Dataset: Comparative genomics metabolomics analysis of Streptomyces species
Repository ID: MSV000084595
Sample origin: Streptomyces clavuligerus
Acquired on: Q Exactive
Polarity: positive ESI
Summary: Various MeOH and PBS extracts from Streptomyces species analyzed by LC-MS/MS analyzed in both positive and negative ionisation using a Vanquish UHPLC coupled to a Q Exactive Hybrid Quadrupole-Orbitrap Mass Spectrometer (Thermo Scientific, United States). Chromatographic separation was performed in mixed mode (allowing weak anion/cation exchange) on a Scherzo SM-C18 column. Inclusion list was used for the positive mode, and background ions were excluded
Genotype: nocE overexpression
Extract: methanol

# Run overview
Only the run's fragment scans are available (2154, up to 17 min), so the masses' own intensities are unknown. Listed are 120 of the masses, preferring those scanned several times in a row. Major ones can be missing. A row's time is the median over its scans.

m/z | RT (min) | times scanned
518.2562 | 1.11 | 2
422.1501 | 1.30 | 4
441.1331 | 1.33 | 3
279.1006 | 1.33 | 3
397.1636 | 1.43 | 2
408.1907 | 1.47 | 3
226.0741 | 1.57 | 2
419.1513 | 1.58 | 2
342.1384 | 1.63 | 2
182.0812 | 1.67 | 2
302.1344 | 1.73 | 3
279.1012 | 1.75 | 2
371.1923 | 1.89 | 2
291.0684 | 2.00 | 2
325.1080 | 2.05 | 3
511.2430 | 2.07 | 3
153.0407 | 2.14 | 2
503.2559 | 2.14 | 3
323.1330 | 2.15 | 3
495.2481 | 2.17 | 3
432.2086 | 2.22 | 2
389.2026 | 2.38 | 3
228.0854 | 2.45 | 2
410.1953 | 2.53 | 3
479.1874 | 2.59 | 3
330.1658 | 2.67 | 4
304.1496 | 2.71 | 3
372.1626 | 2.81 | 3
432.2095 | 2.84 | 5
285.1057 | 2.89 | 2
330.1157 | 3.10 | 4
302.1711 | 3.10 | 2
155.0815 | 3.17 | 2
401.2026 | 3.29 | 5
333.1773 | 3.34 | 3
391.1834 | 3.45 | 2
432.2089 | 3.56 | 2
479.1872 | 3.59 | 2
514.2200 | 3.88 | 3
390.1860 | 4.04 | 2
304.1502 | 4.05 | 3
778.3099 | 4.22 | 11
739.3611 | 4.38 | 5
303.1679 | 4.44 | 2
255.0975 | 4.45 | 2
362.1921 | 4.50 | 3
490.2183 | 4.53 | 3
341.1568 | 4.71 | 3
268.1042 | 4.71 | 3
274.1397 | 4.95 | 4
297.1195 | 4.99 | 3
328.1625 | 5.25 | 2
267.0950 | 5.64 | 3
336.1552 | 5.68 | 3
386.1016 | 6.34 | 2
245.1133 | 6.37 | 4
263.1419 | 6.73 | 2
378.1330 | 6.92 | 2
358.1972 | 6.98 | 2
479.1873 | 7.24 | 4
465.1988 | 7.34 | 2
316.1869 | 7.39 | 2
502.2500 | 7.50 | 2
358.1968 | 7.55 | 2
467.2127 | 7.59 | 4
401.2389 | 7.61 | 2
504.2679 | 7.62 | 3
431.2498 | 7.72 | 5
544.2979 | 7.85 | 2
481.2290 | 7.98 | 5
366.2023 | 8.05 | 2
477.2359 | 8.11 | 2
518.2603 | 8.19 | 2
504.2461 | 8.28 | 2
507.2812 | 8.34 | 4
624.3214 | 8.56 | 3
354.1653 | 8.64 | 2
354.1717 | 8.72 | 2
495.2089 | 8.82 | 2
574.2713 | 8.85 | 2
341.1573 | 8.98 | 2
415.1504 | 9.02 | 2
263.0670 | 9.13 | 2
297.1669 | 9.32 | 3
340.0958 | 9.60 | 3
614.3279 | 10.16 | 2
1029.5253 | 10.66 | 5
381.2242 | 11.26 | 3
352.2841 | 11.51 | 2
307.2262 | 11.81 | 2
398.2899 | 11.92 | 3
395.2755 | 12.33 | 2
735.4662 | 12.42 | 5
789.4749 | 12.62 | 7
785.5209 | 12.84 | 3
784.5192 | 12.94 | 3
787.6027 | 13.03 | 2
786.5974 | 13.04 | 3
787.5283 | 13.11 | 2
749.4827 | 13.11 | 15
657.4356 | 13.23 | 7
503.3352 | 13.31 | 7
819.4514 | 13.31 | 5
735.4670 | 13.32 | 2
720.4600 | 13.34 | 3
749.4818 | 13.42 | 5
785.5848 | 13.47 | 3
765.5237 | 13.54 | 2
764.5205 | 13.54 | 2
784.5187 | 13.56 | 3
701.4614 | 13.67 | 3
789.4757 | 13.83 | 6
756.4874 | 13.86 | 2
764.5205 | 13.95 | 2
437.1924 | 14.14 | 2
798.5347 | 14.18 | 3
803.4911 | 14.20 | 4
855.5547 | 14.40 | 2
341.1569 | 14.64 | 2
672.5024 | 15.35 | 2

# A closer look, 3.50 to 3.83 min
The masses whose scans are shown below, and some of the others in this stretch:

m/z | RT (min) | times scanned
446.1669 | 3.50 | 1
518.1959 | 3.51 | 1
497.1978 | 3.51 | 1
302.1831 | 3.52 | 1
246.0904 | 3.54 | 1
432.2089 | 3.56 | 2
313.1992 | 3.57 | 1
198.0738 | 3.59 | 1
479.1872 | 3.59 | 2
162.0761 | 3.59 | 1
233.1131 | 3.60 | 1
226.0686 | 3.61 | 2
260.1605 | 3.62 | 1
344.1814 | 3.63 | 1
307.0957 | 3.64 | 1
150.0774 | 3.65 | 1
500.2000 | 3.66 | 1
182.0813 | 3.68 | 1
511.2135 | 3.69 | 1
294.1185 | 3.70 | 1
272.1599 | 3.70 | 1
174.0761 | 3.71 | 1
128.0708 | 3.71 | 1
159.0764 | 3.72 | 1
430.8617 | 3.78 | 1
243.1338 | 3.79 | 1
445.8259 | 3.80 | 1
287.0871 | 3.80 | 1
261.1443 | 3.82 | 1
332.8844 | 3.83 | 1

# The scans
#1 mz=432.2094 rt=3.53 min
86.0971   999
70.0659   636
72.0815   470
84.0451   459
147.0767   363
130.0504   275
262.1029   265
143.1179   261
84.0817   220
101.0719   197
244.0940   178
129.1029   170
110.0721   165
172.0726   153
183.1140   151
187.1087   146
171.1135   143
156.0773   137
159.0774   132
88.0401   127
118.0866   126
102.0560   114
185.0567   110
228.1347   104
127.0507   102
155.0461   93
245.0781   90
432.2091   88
Ion C17H30N5O8+, likely [M+H]+ of C17H29N5O8; structure open. This scan alone may not settle the call.
Fragment ions:
- 432.2091 precursor
- 245.0781 C9H13N2O6+
- 244.0940 C9H14N3O5+
- 228.1347 C10H18N3O3+
- 187.1087 C8H15N2O3+
- 185.0567 C7H9N2O4+
- 183.1140 C9H15N2O2+
- 172.0726 C6H10N3O3+
- 171.1135 C8H15N2O2+
- 159.0774 C6H11N2O3+
- 156.0773 C6H10N3O2+
- 155.0461 C6H7N2O3+
- 147.0767 C5H11N2O3+
- 143.1179 C7H15N2O+
- 130.0504 C5H8NO3+
- 129.1029 C6H13N2O+
- 127.0507 C5H7N2O2+
- 118.0866 C5H12NO2+
- 110.0721 C5H8N3+
- 102.0560 C4H8NO2+
- 101.0719 C4H9N2O+
- 88.0401 C3H6NO2+
- 86.0971 C5H12N+
- 84.0817 C5H10N+
- 84.0451 C4H6NO+
- 72.0815 C4H10N+
- 70.0659 C4H8N+

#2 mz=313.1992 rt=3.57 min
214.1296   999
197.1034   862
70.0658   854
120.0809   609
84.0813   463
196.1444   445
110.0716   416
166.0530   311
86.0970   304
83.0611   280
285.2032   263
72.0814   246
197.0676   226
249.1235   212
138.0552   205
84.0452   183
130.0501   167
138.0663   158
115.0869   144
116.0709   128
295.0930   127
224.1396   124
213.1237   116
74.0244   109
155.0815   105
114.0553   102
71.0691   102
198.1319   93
Low-mass fragments fit 138.0663 C6H8N3O+, 120.0809 C8H10N+, 115.0869 C5H11N2O+, 110.0716 C5H8N3+, 86.0970 C5H12N+, 84.0813 C5H10N+, 83.0611 C4H7N2+, 74.0244 C2H4NO2+, 72.0814 C4H10N+, 70.0658 C4H8N+. Commonly read as 120.0809 (phenylalanine immonium), 110.0716 (histidine immonium), 86.0970 (leucine or isoleucine immonium), though other structures fit.

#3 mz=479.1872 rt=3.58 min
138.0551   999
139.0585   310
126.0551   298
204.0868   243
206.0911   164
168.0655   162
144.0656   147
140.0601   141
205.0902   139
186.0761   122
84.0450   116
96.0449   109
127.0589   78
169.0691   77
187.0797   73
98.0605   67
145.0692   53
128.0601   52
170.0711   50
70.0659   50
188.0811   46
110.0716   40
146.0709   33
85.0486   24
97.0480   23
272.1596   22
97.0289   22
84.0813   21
[M+H-H2O]+ of C19H32N2O13; probably (NAG)(NAM)-None, CC(=O)NC1C(OC2C(CO)OC(O)C(NC(C)=O)C2OC(C)C(=O)O)OC(CO)C(O)C1O or a near isomer. Likely class: Organooxygen compounds.
Fragment ions:
- 204.0868 C8H14NO5+
- 186.0761 C8H12NO4+
- 168.0655 C8H10NO3+
- 144.0656 C6H10NO3+
- 138.0551 C7H8NO2+
- 126.0551 C6H8NO2+
- 98.0605 C5H8NO+
- 96.0449 C5H6NO+
- 84.0450 C4H6NO+
- 70.0659 C4H8N+
Chance of each structure:
- (NAG)(NAM)-None, CC(=O)NC1C(OC2C(CO)OC(O)C(NC(C)=O)C2OC(C)C(=O)O)OC(CO)C(O)C1O as [M+H-H2O]+, p=0.12
- (NAG)(anNAM)-None, CC(=O)NC1C(OC2C3COC(O3)C(NC(C)=O)C2OC(C)C(=O)O)OC(CO)C(O)C1O as [M+H]+, p=0.04
- other, p=0.84

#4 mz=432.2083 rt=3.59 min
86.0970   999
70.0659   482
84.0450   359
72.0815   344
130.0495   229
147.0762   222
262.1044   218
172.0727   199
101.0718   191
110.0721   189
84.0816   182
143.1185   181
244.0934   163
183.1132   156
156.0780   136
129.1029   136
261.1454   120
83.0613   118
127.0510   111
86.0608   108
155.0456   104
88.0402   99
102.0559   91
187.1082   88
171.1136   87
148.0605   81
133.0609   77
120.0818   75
Ion C17H30N5O8+, likely [M+H]+ of C17H29N5O8; structure open. This scan alone may not settle the call.
Fragment ions:
- 262.1044 C9H16N3O6+
- 261.1454 C11H21N2O5+
- 244.0934 C9H14N3O5+
- 187.1082 C8H15N2O3+
- 183.1132 C9H15N2O2+
- 172.0727 C6H10N3O3+
- 171.1136 C8H15N2O2+
- 156.0780 C6H10N3O2+
- 155.0456 C6H7N2O3+
- 148.0605 C5H10NO4+
- 147.0762 C5H11N2O3+
- 143.1185 C7H15N2O+
- 133.0609 C4H9N2O3+
- 130.0495 C5H8NO3+
- 129.1029 C6H13N2O+
- 127.0510 C5H7N2O2+
- 120.0818 C8H10N+
- 110.0721 C5H8N3+
- 102.0559 C4H8NO2+
- 101.0718 C4H9N2O+
- 88.0402 C3H6NO2+
- 86.0970 C5H12N+
- 86.0608 C4H8NO+
- 84.0816 C5H10N+
- 84.0450 C4H6NO+
- 83.0613 C4H7N2+
- 72.0815 C4H10N+
- 70.0659 C4H8N+

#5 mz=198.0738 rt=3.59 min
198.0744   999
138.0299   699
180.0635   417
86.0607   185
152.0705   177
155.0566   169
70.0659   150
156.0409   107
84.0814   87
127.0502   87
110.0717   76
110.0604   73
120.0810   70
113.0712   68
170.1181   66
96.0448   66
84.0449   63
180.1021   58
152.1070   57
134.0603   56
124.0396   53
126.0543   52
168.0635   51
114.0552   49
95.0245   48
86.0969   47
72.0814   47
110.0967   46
Ion formula probably C7H13NNaO4+. Another ion of the same compound would help confirm this.
Fragment ions:
- 198.0744 precursor
- 180.0635 C7H11NNaO3+ loss of H2O
- 168.0635 C6H11NNaO3+ loss of CH2O
- 126.0543 C6H8NO2+
- 124.0396 C6H6NO2+
- 114.0552 C5H8NO2+ loss of C2H5NaO2
- 110.0604 C6H8NO+
- 96.0448 C5H6NO+
- 86.0969 C5H12N+
- 86.0607 C4H8NO+
- 84.0814 C5H10N+
- 84.0449 C4H6NO+
- 72.0814 C4H10N+
- 70.0659 C4H8N+

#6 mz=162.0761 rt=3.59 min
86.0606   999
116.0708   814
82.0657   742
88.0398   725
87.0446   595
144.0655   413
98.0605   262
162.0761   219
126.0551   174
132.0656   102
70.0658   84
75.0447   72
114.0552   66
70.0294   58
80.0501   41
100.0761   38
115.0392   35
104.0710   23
Ion formula C6H12NO4+; adduct and structure open. Likely class: Carboxylic acids and derivatives.
Fragment ions:
- 162.0761 precursor
- 144.0655 C6H10NO3+ loss of H2O
- 132.0656 C5H10NO3+ loss of CH2O
- 126.0551 C6H8NO2+ loss of 2 H2O
- 116.0708 C5H10NO2+ loss of CH2O2
- 114.0552 C5H8NO2+ loss of CH4O2
- 98.0605 C5H8NO+ loss of CH2O2 + H2O
- 88.0398 C3H6NO2+ loss of C3H6O2
- 87.0446 C4H7O2+ loss of C2H5NO2
- 86.0606 C4H8NO+ loss of C2H4O3
- 82.0657 C5H8N+ loss of CH4O4
- 80.0501 C5H6N+
- 75.0447 C3H7O2+ loss of C3H5NO2
- 70.0658 C4H8N+ loss of C2H4O4
- 70.0294 C3H4NO+ loss of C3H8O3

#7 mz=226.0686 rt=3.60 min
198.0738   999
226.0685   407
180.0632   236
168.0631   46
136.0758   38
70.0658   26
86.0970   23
Ion formula probably C8H13NNaO5+.
Fragment ions:
- 226.0685 precursor
- 198.0738 C7H13NNaO4+ loss of CO
- 180.0632 C7H11NNaO3+ loss of CH2O2
- 168.0631 C6H11NNaO3+ loss of C2H2O2
Chance of each structure for C8H13NO5 [M+Na]+:
- CC(C(=O)O)N1CC(O)CC1C(=O)O, p=0.18
- other, p=0.82

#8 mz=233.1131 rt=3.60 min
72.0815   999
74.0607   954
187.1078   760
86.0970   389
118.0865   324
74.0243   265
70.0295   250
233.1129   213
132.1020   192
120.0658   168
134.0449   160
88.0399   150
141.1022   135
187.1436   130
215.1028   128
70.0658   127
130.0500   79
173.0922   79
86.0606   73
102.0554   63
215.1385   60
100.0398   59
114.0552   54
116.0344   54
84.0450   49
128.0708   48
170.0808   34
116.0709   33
Ion C9H17N2O5+, likely [M+H]+ of C9H16N2O5; structure open.
Fragment ions:
- 233.1129 precursor
- 215.1028 C9H15N2O4+ loss of H2O
- 187.1078 C8H15N2O3+ loss of CH2O2
- 173.0922 C7H13N2O3+ loss of C2H4O2
- 141.1022 C7H13N2O+ loss of C2H4O4
- 134.0449 C4H8NO4+ loss of C5H9NO
- 132.1020 C6H14NO2+
- 130.0500 C5H8NO3+
- 128.0708 C6H10NO2+
- 120.0658 C4H10NO3+
- 118.0865 C5H12NO2+
- 116.0344 C4H6NO3+
- 114.0552 C5H8NO2+
- 102.0554 C4H8NO2+
- 100.0398 C4H6NO2+
- 88.0399 C3H6NO2+
- 86.0970 C5H12N+
- 86.0606 C4H8NO+
- 84.0450 C4H6NO+
- 74.0607 C3H8NO+
- 74.0243 C2H4NO2+
- 72.0815 C4H10N+
- 70.0658 C4H8N+
- 70.0295 C3H4NO+

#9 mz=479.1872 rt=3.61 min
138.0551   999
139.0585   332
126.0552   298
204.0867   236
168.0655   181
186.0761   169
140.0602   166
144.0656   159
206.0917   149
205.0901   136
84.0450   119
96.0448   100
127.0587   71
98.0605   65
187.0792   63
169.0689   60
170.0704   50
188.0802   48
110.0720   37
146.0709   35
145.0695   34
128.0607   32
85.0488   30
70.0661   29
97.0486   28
[M+H-H2O]+ of C19H32N2O13; probably (NAG)(NAM)-None, CC(=O)NC1C(OC2C(CO)OC(O)C(NC(C)=O)C2OC(C)C(=O)O)OC(CO)C(O)C1O or a near isomer. Likely class: Organooxygen compounds.
Fragment ions:
- 204.0867 C8H14NO5+
- 186.0761 C8H12NO4+
- 168.0655 C8H10NO3+
- 144.0656 C6H10NO3+
- 138.0551 C7H8NO2+
- 126.0552 C6H8NO2+
- 98.0605 C5H8NO+
- 96.0448 C5H6NO+
- 84.0450 C4H6NO+
Chance of each structure:
- (NAG)(NAM)-None, CC(=O)NC1C(OC2C(CO)OC(O)C(NC(C)=O)C2OC(C)C(=O)O)OC(CO)C(O)C1O as [M+H-H2O]+, p=0.12
- (NAG)(anNAM)-None, CC(=O)NC1C(OC2C3COC(O3)C(NC(C)=O)C2OC(C)C(=O)O)OC(CO)C(O)C1O as [M+H]+, p=0.04
- other, p=0.84

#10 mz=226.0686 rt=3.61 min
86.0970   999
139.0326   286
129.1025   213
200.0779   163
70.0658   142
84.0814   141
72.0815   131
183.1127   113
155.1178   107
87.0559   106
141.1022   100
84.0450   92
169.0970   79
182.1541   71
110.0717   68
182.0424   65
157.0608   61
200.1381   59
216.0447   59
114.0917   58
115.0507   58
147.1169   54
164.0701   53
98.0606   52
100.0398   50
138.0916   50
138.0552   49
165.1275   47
Ion formula probably C8H13NNaO5+. Another ion of the same compound would help confirm this.
Fragment ions:
- 182.0424 C6H9NNaO4+ loss of C2H4O
- 138.0552 C7H8NO2+
- 114.0917 C6H12NO+
- 100.0398 C4H6NO2+
- 98.0606 C5H8NO+
- 86.0970 C5H12N+
- 84.0814 C5H10N+
- 84.0450 C4H6NO+
- 72.0815 C4H10N+
- 70.0658 C4H8N+

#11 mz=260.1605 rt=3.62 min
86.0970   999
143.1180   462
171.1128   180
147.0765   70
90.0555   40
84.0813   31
Ion C11H22N3O4+, likely [M+H]+ of C11H21N3O4; structure open.
Fragment ions:
- 171.1128 C8H15N2O2+ loss of C3H7NO2
- 147.0765 C5H11N2O3+
- 143.1180 C7H15N2O+
- 90.0555 C3H8NO2+
- 86.0970 C5H12N+
Chance of each structure for C11H21N3O4 [M+H]+:
- Gly-Ile-Ala, CCC(C)C(NC(=O)CN)C(=O)NC(C)C(=O)O, p=0.22
- Gly-Leu-Ala, CC(C)CC(NC(=O)CN)C(=O)NC(C)C(=O)O, p=0.06
- Gly-Ala-Ile, CCC(C)C(NC(=O)C(C)NC(=O)CN)C(=O)O, p=0.05
- other, p=0.67

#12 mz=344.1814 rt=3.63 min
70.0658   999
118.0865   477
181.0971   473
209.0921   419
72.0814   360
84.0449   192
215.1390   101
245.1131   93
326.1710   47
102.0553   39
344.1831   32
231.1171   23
Ion C15H26N3O6+, likely [M+H]+ of C15H25N3O6; structure open.
Fragment ions:
- 344.1831 precursor
- 326.1710 C15H24N3O5+ loss of H2O
- 245.1131 C10H17N2O5+ loss of C5H9NO
- 215.1390 C10H19N2O3+
- 209.0921 C10H13N2O3+
- 181.0971 C9H13N2O2+
- 118.0865 C5H12NO2+
- 84.0449 C4H6NO+
- 72.0814 C4H10N+
- 70.0658 C4H8N+
Chance of each structure for C15H25N3O6 [M+H]+:
- Glu-Pro-Val, CC(C)C(NC(=O)C1CCCN1C(=O)C(N)CCC(=O)O)C(=O)O, p=0.25
- Glu-Val-Pro, CC(C)C(NC(=O)C(N)CCC(=O)O)C(=O)N1CCCC1C(=O)O, p=0.12
- other, p=0.63

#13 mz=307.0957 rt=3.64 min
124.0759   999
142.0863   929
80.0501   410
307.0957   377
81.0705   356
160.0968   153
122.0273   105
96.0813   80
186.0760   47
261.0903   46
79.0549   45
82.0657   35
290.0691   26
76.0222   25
Ion C11H19N2O6S+, likely [M+H]+ of C11H18N2O6S; structure open.
Fragment ions:
- 307.0957 precursor
- 261.0903 C10H17N2O4S+ loss of CH2O2
- 186.0760 C8H12NO4+
- 160.0968 C7H14NO3+
- 142.0863 C7H12NO2+
- 124.0759 C7H10NO+
- 122.0273 C3H8NO2S+
- 96.0813 C6H10N+
- 81.0705 C6H9+
- 80.0501 C5H6N+
- 79.0549 C6H7+

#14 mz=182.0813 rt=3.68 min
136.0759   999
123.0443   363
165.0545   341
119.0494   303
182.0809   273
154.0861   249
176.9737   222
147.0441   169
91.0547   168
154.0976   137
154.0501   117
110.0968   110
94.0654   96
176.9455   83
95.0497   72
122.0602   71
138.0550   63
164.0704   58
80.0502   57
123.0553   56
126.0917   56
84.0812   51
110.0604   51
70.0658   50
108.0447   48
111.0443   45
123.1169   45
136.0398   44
Formula C9H11NO3, ion [M+H]+. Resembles Tyrosine (NC(Cc1ccc(O)cc1)C(=O)O) but not peak for peak; possibly an isomer.
Fragment ions:
- 182.0809 precursor
- 165.0545 C9H9O3+ loss of NH3
- 147.0441 C9H7O2+ loss of H2O + NH3
- 136.0759 C8H10NO+ loss of CH2O2
- 123.0443 C7H7O2+ loss of C2H5NO
- 119.0494 C8H7O+ loss of CH5NO2
- 95.0497 C6H7O+ loss of C3H5NO2
- 91.0547 C7H7+ loss of C2H5NO3

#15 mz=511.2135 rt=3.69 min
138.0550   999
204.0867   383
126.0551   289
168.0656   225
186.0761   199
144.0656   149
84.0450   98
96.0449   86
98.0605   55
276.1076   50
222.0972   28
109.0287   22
Ion formula C20H35N2O13+; adduct and structure open. Likely class: Organooxygen compounds.
Fragment ions:
- 276.1076 C11H18NO7+
- 204.0867 C8H14NO5+
- 186.0761 C8H12NO4+
- 168.0656 C8H10NO3+
- 144.0656 C6H10NO3+
- 138.0550 C7H8NO2+
- 126.0551 C6H8NO2+
- 98.0605 C5H8NO+
- 96.0449 C5H6NO+
- 84.0450 C4H6NO+

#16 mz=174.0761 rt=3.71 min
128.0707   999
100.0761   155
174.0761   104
Ion C7H12NO4+, likely [M+H]+ of C7H11NO4; structure open. Likely class: Carboxylic acids and derivatives.
Fragment ions:
- 174.0761 precursor
- 128.0707 C6H10NO2+ loss of CH2O2
- 100.0761 C5H10NO+ loss of C2H2O3

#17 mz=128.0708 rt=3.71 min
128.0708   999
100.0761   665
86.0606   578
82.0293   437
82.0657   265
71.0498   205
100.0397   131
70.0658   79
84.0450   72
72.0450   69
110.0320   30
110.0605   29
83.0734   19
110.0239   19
Ion formula C6H10NO2+; adduct and structure open.
Fragment ions:
- 128.0708 precursor
- 110.0605 C6H8NO+ loss of H2O
- 100.0761 C5H10NO+ loss of CO
- 100.0397 C4H6NO2+ loss of C2H4
- 86.0606 C4H8NO+ loss of C2H2O
- 84.0450 C4H6NO+ loss of C2H4O
- 82.0657 C5H8N+ loss of CH2O2
- 82.0293 C4H4NO+ loss of C2H6O
- 72.0450 C3H6NO+ loss of C3H4O
- 71.0498 C4H7O+ loss of C2H3NO
- 70.0658 C4H8N+ loss of C2H2O2

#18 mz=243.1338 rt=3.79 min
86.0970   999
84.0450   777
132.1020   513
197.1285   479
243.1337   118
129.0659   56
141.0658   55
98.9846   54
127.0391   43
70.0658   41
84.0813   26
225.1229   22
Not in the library, but it fragments like Pyroglutamylvaline (CC(C)C(NC(=O)C1CCC(=O)N1)C(=O)O) offset by +14.0157 = +CH2. Formula C11H18N2O4, [M+H]+. Likely change: one more CH2 (methylated form or homolog). The link is tentative.
Fragment ions:
- 243.1337 precursor
- 225.1229 C11H17N2O3+ loss of H2O
- 197.1285 C10H17N2O2+ loss of CH2O2
- 132.1020 C6H14NO2+
- 129.0659 C5H9N2O2+
- 86.0970 C5H12N+
- 84.0813 C5H10N+
- 84.0450 C4H6NO+
- 70.0658 C4H8N+

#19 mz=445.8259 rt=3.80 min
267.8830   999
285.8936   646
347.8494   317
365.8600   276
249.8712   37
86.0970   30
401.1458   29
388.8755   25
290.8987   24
Likely inorganic or metal-containing ion.

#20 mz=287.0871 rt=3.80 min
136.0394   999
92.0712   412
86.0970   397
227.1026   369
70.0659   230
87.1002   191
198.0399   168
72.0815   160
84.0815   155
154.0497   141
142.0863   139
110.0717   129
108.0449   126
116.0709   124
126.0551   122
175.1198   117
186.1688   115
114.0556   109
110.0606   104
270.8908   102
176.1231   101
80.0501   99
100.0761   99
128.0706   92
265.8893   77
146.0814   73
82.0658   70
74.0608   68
Ion formula probably C11H15N2O7+.
Fragment ions:
- 198.0399 C8H8NO5+ loss of C3H7NO2
- 154.0497 C7H8NO3+
- 146.0814 C6H12NO3+
- 142.0863 C7H12NO2+
- 136.0394 C7H6NO2+
- 128.0706 C6H10NO2+
- 126.0551 C6H8NO2+
- 116.0709 C5H10NO2+
- 114.0556 C5H8NO2+
- 110.0606 C6H8NO+
- 108.0449 C6H6NO+
- 100.0761 C5H10NO+
- 92.0712 C3H10NO2+
- 86.0970 C5H12N+
- 84.0815 C5H10N+
- 82.0658 C5H8N+
- 80.0501 C5H6N+
- 74.0608 C3H8NO+
- 72.0815 C4H10N+
- 70.0659 C4H8N+
Chance of each structure for C11H14N2O7 [M+H]+:
- Nc1ccc(O)c(C(=O)OCCC(O)CO[N+](=O)[O-])c1 (in silico), p=0.08
- Nc1ccc(O)c(C(=O)OCC(O)CCO[N+](=O)[O-])c1 (in silico), p=0.04
- other, p=0.88

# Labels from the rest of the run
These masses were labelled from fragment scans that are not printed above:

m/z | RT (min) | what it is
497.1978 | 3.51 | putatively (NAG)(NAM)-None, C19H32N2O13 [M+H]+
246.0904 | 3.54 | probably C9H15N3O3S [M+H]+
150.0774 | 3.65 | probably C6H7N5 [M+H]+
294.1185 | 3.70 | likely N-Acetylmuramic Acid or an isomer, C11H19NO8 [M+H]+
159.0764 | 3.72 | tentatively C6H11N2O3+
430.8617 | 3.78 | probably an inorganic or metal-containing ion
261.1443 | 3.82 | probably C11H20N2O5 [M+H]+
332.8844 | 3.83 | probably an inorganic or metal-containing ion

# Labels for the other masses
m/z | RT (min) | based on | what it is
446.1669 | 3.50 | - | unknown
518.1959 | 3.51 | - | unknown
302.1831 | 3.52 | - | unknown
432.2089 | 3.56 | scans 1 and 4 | probably C17H29N5O8 [M+H]+
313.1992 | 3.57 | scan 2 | unknown
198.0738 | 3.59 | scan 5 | tentatively C7H13NNaO4+
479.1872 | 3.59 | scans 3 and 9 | likely (NAG)(NAM)-None or an isomer, C19H32N2O13 [M+H-H2O]+
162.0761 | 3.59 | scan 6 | C6H12NO4+
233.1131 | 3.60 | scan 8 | probably C9H16N2O5 [M+H]+
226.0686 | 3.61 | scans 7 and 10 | tentatively C8H13NNaO5+
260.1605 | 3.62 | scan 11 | probably C11H21N3O4 [M+H]+
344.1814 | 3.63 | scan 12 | probably C15H25N3O6 [M+H]+
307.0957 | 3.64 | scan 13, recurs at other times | probably C11H18N2O6S [M+H]+ (perhaps background, or a peak's tail)
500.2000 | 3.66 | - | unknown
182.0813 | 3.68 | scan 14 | tentatively Tyrosine or an isomer, C9H11NO3 [M+H]+
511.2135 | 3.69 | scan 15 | C20H35N2O13+
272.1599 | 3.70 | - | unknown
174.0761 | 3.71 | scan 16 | probably C7H11NO4 [M+H]+
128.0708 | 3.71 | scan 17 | C6H10NO2+
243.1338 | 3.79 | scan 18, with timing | probably [M+H-H2O]+ of the molecule that gives 261.1443 (C11H20N2O5)
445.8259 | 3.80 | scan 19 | probably an inorganic or metal-containing ion
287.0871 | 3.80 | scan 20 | tentatively C11H15N2O7+

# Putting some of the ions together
- At 3.82 min, 2 masses probably come from one molecule, C11H20N2O5: 261.1443 [M+H]+ and 243.1338 [M+H-H2O]+.